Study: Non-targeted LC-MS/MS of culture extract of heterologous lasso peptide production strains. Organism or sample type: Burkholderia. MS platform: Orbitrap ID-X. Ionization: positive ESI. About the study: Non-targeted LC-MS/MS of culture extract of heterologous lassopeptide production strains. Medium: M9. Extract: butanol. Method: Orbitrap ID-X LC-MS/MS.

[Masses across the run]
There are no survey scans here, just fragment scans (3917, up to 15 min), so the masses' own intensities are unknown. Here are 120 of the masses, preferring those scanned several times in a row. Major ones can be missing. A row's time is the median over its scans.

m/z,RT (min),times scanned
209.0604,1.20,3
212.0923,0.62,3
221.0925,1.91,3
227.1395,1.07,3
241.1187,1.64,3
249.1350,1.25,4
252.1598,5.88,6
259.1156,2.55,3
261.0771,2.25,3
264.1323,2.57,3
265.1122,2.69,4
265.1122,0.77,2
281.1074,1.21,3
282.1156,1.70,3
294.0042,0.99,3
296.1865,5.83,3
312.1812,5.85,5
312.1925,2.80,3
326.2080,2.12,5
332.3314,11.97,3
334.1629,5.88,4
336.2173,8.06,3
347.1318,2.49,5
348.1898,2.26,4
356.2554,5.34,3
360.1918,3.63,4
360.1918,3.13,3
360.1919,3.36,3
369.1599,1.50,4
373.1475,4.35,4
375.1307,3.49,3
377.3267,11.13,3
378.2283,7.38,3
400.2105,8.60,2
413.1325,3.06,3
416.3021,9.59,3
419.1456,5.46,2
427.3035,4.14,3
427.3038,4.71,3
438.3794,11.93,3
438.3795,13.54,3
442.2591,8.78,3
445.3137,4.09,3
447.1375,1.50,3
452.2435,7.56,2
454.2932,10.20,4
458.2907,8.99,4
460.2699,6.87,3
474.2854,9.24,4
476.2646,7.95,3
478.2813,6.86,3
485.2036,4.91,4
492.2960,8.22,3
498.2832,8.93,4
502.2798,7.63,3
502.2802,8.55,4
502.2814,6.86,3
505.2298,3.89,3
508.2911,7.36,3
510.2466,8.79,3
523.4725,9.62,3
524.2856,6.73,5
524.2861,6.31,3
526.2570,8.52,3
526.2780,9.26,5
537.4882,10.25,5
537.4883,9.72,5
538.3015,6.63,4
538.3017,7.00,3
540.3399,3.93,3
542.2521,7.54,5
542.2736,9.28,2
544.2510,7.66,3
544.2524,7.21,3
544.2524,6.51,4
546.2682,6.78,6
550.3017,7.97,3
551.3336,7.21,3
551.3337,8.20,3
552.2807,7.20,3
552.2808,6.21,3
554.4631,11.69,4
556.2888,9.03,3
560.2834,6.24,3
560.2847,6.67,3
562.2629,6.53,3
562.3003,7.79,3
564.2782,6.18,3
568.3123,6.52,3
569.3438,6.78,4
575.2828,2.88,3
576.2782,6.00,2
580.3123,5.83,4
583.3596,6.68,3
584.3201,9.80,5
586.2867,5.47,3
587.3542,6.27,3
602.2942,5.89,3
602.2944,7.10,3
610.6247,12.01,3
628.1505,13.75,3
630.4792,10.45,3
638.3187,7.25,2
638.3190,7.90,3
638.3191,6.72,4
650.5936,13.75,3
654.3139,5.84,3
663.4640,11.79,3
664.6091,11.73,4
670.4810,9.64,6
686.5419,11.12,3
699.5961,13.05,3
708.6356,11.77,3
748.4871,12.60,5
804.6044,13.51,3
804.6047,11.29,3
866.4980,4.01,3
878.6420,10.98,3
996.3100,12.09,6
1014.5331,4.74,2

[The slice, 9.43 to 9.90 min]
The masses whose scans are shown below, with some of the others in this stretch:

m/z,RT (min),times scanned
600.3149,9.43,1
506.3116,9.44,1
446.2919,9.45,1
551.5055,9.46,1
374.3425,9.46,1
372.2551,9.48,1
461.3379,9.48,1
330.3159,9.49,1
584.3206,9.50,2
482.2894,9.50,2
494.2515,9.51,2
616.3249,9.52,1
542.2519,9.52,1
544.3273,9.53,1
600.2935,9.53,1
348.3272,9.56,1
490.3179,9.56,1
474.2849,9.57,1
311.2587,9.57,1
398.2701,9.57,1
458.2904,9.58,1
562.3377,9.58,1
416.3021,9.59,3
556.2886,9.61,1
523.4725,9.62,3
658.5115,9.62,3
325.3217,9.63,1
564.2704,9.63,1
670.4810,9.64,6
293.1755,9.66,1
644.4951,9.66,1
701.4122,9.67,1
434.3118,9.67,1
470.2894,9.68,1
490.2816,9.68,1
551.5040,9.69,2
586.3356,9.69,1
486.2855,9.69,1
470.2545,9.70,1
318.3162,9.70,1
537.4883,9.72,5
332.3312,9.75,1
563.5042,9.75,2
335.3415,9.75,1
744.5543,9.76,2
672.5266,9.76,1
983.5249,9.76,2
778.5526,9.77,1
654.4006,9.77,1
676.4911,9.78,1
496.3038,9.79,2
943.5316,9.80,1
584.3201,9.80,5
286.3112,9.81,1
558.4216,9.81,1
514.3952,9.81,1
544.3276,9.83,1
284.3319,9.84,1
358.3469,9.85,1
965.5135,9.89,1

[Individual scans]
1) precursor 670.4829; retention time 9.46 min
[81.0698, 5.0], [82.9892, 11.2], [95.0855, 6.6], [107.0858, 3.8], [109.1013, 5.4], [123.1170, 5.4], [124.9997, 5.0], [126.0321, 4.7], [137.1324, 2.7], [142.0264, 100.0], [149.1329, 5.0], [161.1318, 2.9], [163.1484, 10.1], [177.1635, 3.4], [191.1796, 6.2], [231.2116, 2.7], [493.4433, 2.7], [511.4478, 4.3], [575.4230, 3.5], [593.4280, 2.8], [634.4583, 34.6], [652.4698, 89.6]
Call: Candidate ion formulas, none certain: C37H69NO7P+, score 0.87. Top candidate: [M+H]+ of C37H68NO7P. Mass differences fit H2O to 652.4698, 2 H2O to 634.4583. By mass alone: 163.1484 C12H19+, 123.1170 C9H15+, 109.1013 C8H13+, 95.0855 C7H11+.

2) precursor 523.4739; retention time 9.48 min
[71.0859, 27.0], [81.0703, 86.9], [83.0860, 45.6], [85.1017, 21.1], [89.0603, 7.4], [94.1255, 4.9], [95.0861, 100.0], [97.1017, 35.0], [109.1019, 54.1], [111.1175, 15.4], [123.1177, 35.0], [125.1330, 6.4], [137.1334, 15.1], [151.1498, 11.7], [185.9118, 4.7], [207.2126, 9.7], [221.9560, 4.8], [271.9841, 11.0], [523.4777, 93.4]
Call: Candidate ion formulas, none certain: C33H63O4+, score 0.86; C34H59N4+, score 0.13. Top candidate: [M+H]+ of C33H62O4. Under C33H63O4+: assigned ions: 109.1019 C8H13+, 95.0861 C7H11+, 81.0703 C6H9+.

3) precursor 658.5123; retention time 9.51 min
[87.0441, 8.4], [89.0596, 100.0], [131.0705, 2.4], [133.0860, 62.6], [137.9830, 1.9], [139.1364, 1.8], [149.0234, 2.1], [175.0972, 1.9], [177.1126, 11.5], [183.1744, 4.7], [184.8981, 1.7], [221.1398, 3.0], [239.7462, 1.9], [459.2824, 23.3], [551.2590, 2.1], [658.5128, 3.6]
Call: Assigned ions: 183.1744 C12H23O+, 177.1126 C8H17O4+, 133.0860 C6H13O3+, 89.0596 C4H9O2+, 87.0441 C4H7O2+. Likely formula C33H68O11 ([M+NH4]+, ion C33H72NO11+).
Chance of each structure for C33H68O11 [M+NH4]+: 23% C13-Alcohol-10-ethoxylate, CCCCCCCCCCCCCOCCOCCOCCOCCOCCOCCOCCOCCOCCOCCO | 20% CCCCCCCCCCCC(C)OCCOCCOCCOCCOCCOCCOCCOCCOCCOCCO | 5% CC(C)CCCCCCCCCCOCCOCCOCCOCCOCCOCCOCCOCCOCCOCCO | 52% not listed

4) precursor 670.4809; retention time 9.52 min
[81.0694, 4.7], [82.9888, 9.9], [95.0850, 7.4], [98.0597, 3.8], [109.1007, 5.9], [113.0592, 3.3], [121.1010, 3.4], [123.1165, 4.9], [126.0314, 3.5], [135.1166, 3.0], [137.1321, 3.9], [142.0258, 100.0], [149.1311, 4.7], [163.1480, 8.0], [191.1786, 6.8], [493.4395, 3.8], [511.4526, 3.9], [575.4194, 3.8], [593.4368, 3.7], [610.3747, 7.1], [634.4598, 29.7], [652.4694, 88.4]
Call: Candidate ion formulas, none certain: C37H69NO7P+, score 0.65; C44H64NO4+, score 0.19; C39H64N3O6+, score 0.13. Top candidate: [M+H]+ of C37H68NO7P. Mass differences fit H2O to 652.4694, 2 H2O to 634.4598. By mass alone: 163.1480 C12H19+, 109.1007 C8H13+, 95.0850 C7H11+.

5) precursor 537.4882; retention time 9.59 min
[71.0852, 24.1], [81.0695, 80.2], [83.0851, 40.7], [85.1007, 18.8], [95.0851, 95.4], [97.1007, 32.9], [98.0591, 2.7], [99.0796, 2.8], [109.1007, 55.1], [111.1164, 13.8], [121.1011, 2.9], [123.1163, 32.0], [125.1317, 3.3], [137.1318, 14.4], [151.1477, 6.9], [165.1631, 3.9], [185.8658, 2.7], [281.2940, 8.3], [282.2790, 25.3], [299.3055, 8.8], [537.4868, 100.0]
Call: By mass alone: 109.1007 C8H13+, 97.1007 C7H13+, 95.0851 C7H11+, 83.0851 C6H11+, 81.0695 C6H9+.

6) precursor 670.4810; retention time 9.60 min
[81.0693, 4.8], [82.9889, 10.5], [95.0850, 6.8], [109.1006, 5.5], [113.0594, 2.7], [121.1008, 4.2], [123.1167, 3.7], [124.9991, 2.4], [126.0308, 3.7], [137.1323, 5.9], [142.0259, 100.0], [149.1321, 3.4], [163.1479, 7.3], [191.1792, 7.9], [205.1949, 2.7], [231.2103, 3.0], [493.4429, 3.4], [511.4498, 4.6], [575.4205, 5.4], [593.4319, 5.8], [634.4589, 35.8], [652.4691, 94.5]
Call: Candidate ion formulas, none certain: C37H69NO7P+, score 0.74; C39H64N3O6+, score 0.19. Top candidate: [M+H]+ of C37H68NO7P. Under C37H69NO7P+: fragments: 652.4691 C37H67NO6P+, 634.4589 C37H65NO5P+, 142.0259 C2H9NO4P+, 82.9889 H4O3P+. Mass differences fit H2O to 652.4691, 2 H2O to 634.4589.

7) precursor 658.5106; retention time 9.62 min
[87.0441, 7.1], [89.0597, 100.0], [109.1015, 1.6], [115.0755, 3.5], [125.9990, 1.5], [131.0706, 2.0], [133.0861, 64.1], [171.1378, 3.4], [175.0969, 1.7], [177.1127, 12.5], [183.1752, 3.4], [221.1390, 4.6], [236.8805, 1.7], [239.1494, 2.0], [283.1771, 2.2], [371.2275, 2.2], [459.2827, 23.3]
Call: Assigned ions: 177.1127 C8H17O4+, 133.0861 C6H13O3+, 89.0597 C4H9O2+. Likely formula C33H68O11 ([M+NH4]+, ion C33H72NO11+). Class: Organooxygen compounds.
Chance of each structure for C33H68O11 [M+NH4]+: 23% C13-Alcohol-10-ethoxylate, CCCCCCCCCCCCCOCCOCCOCCOCCOCCOCCOCCOCCOCCOCCO | 20% CCCCCCCCCCCC(C)OCCOCCOCCOCCOCCOCCOCCOCCOCCOCCO | 5% CC(C)CCCCCCCCCCOCCOCCOCCOCCOCCOCCOCCOCCOCCOCCO | 52% not listed

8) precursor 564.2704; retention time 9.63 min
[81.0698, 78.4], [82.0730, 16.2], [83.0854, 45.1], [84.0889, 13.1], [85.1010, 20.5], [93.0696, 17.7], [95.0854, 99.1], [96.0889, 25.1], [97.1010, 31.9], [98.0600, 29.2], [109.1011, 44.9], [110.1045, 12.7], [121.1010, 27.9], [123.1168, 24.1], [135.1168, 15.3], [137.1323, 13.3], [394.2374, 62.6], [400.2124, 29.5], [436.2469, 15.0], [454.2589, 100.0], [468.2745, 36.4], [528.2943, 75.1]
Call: Mass differences fit HCl to 528.2943. By mass alone: 109.1011 C8H13+, 97.1010 C7H13+, 95.0854 C7H11+, 83.0854 C6H11+, 81.0698 C6H9+.

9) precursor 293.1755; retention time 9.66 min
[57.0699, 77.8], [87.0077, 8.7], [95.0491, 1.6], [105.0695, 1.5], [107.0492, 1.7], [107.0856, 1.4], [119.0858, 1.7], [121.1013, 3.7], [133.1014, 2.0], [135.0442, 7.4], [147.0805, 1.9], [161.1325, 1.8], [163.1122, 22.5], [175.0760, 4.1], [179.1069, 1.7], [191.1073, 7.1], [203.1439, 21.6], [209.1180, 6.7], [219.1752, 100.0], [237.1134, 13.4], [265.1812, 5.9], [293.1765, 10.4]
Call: Fragment formulas: 219.1752 C15H23O+, 57.0699 C4H9+. Likely formula C17H24O4 ([M+H]+, ion C17H25O4+).
Chance of each structure for C17H24O4 [M+H]+: 48% 3-(3,5-ditert-butyl-4-hydroxyphenyl)-2-oxopropanoic acid, CC(C)(C)c1cc(CC(=O)C(=O)O)cc(C(C)(C)C)c1O | 52% not listed

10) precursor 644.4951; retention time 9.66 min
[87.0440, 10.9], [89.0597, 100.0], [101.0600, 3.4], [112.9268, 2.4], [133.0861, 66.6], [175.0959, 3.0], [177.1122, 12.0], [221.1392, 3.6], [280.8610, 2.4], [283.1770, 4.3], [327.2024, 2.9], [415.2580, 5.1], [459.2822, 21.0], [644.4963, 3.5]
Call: Likely formula C32H66O11 ([M+NH4]+, ion C32H70NO11+).
Chance of each structure for C32H66O11 [M+NH4]+: 37% CCCCCCCCCCCCOCCOCCOCCOCCOCCOCCOCCOCCOCCOCCO | 6% CC(C)CC(C)CC(CC(C)C)OCCOCCOCCOCCOCCOCCOCCOCCOCCOCCO | 4% CCCCCCCCCCC(C)OCCOCCOCCOCCOCCOCCOCCOCCOCCOCCO (in silico) | 53% not listed

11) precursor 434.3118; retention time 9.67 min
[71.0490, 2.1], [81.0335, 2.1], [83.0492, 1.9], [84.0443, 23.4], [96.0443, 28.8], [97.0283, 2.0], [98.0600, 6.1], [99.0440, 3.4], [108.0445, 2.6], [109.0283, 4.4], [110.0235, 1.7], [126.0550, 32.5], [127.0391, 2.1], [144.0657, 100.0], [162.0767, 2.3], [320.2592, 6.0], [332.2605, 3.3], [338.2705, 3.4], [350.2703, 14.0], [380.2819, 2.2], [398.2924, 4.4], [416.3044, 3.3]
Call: Fragments: 144.0657 C6H10NO3+, 126.0550 C6H8NO2+, 96.0443 C5H6NO+, 84.0443 C4H6NO+. Likely formula C22H43NO7 ([M+H]+, ion C22H44NO7+). Class: Organooxygen compounds.
Chance of each structure for C22H43NO7 [M+H]+: 8% CCCCCCCCCCCCCC(O)CC(=O)NC1C(O)OC(CO)C(O)C1O (in silico) | 7% CCCCCCCCCCCCCC(O)CC(=O)NC(C=O)C(O)C(O)C(O)CO (in silico) | 85% not listed

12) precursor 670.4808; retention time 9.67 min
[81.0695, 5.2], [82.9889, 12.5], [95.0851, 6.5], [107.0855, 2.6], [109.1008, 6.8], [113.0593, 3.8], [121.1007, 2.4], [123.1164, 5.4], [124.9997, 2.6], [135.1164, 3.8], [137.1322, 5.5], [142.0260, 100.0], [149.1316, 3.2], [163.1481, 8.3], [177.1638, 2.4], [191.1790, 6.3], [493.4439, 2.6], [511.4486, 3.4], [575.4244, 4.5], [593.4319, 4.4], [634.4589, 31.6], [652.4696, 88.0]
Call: Assigned ions: 652.4696 C37H67NO6P+, 634.4589 C37H65NO5P+, 142.0260 C2H9NO4P+. Ion C37H69NO7P+; neutral C37H68NO7P, RDBE 5; structure open.

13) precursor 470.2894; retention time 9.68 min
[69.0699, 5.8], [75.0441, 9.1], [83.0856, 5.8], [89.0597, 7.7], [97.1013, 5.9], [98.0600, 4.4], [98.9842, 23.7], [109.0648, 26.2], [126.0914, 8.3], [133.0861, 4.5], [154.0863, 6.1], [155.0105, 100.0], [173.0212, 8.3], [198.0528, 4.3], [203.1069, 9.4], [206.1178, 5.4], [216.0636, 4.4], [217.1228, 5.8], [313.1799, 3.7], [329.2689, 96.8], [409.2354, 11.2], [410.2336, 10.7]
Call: Composition C21H45NO8P+; not identified further. Class: Glycerophospholipids.

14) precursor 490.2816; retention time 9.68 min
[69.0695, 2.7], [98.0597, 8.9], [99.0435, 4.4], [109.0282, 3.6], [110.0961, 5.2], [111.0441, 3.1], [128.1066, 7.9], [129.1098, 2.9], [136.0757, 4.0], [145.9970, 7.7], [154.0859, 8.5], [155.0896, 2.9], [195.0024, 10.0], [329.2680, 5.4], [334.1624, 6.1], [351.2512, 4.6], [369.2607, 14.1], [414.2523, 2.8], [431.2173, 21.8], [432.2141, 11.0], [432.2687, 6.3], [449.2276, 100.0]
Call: Peaks explained: 154.0859 C8H12NO2+, 98.0597 C5H8NO+. Best ion formula, uncertain: C27H40NO7+. Much of the strong signal is not assigned to this ion.

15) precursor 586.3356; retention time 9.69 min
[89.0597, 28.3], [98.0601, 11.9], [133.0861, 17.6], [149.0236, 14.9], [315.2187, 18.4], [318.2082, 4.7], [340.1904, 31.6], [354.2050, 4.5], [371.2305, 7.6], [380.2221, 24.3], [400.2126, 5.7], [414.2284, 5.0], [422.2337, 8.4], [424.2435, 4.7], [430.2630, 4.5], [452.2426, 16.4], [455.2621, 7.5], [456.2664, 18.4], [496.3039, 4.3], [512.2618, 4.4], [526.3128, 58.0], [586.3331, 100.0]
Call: Peaks explained: 526.3128 C29H45NNaO6+, 340.1904 C21H26NO3+. Likely formula C31H49NO8 ([M+Na]+, ion C31H49NNaO8+).

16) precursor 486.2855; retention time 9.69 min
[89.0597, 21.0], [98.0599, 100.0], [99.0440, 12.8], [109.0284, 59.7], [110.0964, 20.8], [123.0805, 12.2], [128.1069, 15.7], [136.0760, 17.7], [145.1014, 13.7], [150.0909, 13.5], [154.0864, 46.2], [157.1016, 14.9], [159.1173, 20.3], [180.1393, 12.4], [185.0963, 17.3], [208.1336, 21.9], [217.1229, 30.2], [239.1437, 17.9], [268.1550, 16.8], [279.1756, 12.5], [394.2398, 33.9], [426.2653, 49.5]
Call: Fragment formulas: 109.0284 C6H5O2+, 98.0599 C5H8NO+. Composition C28H40NO6+; not identified further.
Chance of each structure: 19% CC(=O)OC(C)C=CC(=O)NC1CC(C)C(CC=C(C)C=CC2OC3(CC3)CC3(CO3)C2O)OC1C as [M+H-H2O]+ | 14% COC1(C)CC2(CO2)C(O)C(C=CC(C)=CCC2OC(C)C(NC(=O)C=CC(C)OC(C)=O)CC2C)O1 as [M+H-2H2O]+ | 9% CC(=O)OC(C)C=CC(=O)NC1CC(C)C(CC=C(C)C=CC2OC(C)(C)C(O)C3(CO3)C2O)OC1C as [M+H-2H2O]+ | 6% Spliceostatin B, C=C1CC(C=CC(C)=CCC2OC(C)C(NC(=O)C=CC(C)OC(C)=O)CC2C)OC(CC(=O)O)C1 as [M+H-H2O]+ | 5% CC(=O)OC(C)C=CC(=O)NC1CC(C)C(CC=C(C)C=CC2CC3(CO3)CC(CC=O)O2)OC1C as [M+H-H2O]+ | 47% not listed

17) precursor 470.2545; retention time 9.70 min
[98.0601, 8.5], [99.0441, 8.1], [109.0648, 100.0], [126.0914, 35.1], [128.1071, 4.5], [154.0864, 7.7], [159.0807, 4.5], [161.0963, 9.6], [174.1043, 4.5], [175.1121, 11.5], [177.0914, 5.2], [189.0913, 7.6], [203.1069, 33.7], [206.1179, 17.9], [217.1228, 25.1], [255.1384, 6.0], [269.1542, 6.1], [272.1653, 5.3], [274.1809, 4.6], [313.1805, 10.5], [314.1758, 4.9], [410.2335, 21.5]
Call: Assigned product ions: 410.2335 C25H32NO4+, 217.1228 C14H17O2+, 206.1179 C12H16NO2+, 203.1069 C13H15O2+, 126.0914 C7H12NO+, 109.0648 C7H9O+. Composition C27H36NO6+; not identified further.

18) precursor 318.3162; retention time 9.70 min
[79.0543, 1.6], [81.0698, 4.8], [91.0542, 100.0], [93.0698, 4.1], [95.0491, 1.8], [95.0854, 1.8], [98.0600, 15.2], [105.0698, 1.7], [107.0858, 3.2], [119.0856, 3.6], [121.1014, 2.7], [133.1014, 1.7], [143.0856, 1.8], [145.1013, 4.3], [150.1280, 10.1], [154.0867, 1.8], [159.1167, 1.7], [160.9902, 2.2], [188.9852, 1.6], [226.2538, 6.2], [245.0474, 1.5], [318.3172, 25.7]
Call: Peaks explained: 226.2538 C15H32N+, 150.1280 C10H16N+, 91.0542 C7H7+, 81.0698 C6H9+. Composition C22H40N+; not identified further.
Chance of each structure for C22H40N [M]+: 20% Benzalkonium, CCCCCCCCCCCCC[N+](C)(C)Cc1ccccc1 | 6% CCCCCCCCCCC(C)[N+](C)(CC)Cc1ccccc1 (in silico) | 74% not listed

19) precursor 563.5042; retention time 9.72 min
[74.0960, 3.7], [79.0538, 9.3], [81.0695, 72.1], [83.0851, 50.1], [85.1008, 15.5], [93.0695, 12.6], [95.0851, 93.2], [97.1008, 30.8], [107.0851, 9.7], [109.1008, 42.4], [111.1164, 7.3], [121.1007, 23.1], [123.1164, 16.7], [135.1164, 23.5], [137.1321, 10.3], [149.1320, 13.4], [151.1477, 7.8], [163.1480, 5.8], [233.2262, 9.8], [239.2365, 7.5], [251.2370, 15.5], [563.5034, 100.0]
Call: Composition C36H67O4+; not identified further.

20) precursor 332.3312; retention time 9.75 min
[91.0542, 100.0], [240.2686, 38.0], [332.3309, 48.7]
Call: Fragments: 240.2686 C16H34N+, 91.0542 C7H7+. Benzyl-dimethyl-tetradecylammonium, CCCCCCCCCCCCCC[N+](C)(C)Cc1ccccc1 or a close isomer (C23H42N, [M]+).

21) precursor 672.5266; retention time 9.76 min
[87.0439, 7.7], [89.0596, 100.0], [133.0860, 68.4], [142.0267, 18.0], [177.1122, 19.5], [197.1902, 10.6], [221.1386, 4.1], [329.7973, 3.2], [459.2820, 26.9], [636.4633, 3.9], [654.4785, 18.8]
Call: Fragments: 197.1902 C13H25O+, 177.1122 C8H17O4+, 133.0860 C6H13O3+, 89.0596 C4H9O2+. Likely formula C34H70O11 ([M+NH4]+, ion C34H74NO11+). Class: Organooxygen compounds.
Chance of each structure for C34H70O11 [M+NH4]+: 28% CCCCCCCCCCCCCCOCCOCCOCCOCCOCCOCCOCCOCCOCCOCCO | 5% CCCCCCCCCCCCC(C)OCCOCCOCCOCCOCCOCCOCCOCCOCCOCCO (in silico) | 67% not listed

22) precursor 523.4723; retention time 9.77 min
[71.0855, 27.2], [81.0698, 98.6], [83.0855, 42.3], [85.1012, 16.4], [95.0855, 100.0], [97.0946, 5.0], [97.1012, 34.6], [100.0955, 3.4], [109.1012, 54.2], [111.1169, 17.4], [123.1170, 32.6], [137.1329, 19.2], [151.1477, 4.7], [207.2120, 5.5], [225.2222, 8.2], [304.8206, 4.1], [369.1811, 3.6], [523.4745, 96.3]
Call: Assigned ions: 109.1012 C8H13+, 95.0855 C7H11+, 81.0698 C6H9+. Best ion formula, uncertain: C33H63O4+.

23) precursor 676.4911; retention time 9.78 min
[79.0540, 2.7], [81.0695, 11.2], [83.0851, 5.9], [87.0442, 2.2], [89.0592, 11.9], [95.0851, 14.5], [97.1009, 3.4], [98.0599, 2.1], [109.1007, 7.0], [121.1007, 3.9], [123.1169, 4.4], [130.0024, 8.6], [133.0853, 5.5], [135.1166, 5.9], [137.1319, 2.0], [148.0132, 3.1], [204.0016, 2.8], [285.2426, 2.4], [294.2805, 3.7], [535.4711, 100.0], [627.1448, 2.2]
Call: Peaks explained: 535.4711 C34H63O4+, 135.1166 C10H15+, 109.1007 C8H13+, 95.0851 C7H11+, 83.0851 C6H11+, 81.0695 C6H9+. [M+H]+ of PE 31:1, C36H70NO8P (rule-based lipid annotation).

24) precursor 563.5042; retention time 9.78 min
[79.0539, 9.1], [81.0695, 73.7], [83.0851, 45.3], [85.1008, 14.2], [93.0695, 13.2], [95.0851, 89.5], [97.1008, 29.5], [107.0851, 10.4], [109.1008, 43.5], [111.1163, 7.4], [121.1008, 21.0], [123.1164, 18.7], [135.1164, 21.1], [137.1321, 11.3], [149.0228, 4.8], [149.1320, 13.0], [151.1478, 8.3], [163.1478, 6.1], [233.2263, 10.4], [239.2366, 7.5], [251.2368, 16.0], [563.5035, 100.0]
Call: Fragment formulas: 95.0851 C7H11+, 81.0695 C6H9+. Composition C36H67O4+; not identified further.

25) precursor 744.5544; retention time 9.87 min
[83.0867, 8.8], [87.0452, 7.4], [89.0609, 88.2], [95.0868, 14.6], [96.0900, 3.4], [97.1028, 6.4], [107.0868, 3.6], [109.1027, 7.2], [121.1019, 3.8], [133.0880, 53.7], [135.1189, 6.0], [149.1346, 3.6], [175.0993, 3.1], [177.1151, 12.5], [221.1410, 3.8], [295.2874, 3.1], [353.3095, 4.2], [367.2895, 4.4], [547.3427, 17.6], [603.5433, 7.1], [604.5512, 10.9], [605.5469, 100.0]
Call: Best ion formula, uncertain: C41H79NO8P+. This scan alone may not settle the call.

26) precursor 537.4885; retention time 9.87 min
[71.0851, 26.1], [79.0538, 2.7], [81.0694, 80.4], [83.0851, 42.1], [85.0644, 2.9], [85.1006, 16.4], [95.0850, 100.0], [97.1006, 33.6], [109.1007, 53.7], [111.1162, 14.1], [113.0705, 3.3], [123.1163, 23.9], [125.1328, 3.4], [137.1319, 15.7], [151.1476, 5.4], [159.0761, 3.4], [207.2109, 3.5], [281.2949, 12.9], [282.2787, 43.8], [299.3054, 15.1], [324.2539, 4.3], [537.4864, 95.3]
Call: Candidate ion formulas, none certain: C34H65O4+, score 0.85. Top candidate: [M+H]+ of C34H64O4. Under C34H65O4+: fragment formulas: 109.1007 C8H13+, 97.1006 C7H13+, 95.0850 C7H11+, 83.0851 C6H11+, 81.0694 C6H9+, 71.0851 C5H11+.

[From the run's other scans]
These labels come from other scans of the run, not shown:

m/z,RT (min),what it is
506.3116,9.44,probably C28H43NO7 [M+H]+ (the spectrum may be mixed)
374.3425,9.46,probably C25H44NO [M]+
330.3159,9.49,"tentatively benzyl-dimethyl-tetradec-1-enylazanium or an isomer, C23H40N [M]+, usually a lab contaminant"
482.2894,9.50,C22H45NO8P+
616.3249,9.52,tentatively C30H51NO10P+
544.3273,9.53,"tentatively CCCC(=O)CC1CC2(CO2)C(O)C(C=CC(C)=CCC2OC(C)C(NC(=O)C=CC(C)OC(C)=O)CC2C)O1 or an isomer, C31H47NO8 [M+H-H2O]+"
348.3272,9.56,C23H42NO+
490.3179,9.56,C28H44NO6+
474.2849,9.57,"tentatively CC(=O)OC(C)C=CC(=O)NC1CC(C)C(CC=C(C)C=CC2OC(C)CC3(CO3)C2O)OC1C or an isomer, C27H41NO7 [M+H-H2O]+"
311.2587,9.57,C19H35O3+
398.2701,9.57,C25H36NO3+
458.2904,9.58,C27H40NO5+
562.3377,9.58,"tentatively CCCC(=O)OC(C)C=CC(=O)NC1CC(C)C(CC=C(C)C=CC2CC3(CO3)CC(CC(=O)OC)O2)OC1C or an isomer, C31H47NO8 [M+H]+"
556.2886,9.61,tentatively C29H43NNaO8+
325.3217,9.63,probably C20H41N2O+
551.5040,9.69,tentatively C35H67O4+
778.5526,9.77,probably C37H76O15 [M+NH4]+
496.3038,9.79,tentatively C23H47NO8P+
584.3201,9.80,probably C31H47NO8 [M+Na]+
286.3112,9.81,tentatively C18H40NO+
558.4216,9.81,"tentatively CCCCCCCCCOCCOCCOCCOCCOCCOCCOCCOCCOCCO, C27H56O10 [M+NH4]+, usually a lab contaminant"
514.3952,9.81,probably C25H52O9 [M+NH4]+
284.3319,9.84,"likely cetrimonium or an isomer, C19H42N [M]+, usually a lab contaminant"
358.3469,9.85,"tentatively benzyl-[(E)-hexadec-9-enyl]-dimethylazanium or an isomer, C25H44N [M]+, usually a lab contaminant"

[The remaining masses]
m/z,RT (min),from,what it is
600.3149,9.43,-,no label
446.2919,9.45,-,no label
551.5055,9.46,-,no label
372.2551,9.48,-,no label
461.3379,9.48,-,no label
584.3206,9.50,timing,probably [M+Na]+ of the molecule that gives 562.3377 (C31H47NO8)
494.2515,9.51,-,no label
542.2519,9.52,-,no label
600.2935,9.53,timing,probably [M+K]+ of the molecule that gives 562.3377 (C31H47NO8)
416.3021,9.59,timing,probably [M+H-H2O]+ of the molecule that gives 434.3118 (C22H43NO7)
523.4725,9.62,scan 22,tentatively C33H63O4+
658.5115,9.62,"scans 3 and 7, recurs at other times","probably C33H68O11 [M+NH4]+ (perhaps background, or a peak's tail)"
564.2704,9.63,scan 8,no label
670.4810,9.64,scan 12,C37H69NO7P+
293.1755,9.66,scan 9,probably C17H24O4 [M+H]+
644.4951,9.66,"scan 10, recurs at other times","probably C32H66O11 [M+NH4]+ (perhaps background, or a peak's tail)"
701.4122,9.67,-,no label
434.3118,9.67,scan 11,probably C22H43NO7 [M+H]+
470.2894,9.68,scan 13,C21H45NO8P+
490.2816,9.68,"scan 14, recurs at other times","tentatively C27H40NO7+ (the spectrum may be mixed) (perhaps background, or a peak's tail)"
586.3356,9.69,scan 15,probably C31H49NO8 [M+Na]+
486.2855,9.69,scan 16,C28H40NO6+
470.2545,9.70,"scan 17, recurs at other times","C27H36NO6+ (perhaps background, or a peak's tail)"
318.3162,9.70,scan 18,C22H40N+
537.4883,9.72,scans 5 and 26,no label
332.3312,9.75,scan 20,"Benzyl-dimethyl-tetradecylammonium or an isomer, C23H42N [M]+, usually a lab contaminant"
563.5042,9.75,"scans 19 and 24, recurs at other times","C36H67O4+ (perhaps background, or a peak's tail)"
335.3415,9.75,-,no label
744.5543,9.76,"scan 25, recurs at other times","tentatively C41H79NO8P+ (perhaps background, or a peak's tail)"
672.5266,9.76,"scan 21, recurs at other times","probably C34H70O11 [M+NH4]+ (perhaps background, or a peak's tail)"
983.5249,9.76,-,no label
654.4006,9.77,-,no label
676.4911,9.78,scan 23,"PE 31:1, C36H70NO8P [M+H]+"
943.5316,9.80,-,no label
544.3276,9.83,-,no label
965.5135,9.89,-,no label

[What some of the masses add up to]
- At 9.58 min, 3 masses probably come from one molecule, tentatively CCCC(=O)OC(C)C=CC(=O)NC1CC(C)C(CC=C(C)C=CC2CC3(CO3)CC(CC(=O)OC)O2)OC1C or an isomer (C31H47NO8): 562.3377 [M+H]+, 584.3206 [M+Na]+ and 600.2935 [M+K]+.
- At 9.67 min, 2 masses probably come from one molecule, C22H43NO7: 434.3118 [M+H]+ and 416.3021 [M+H-H2O]+.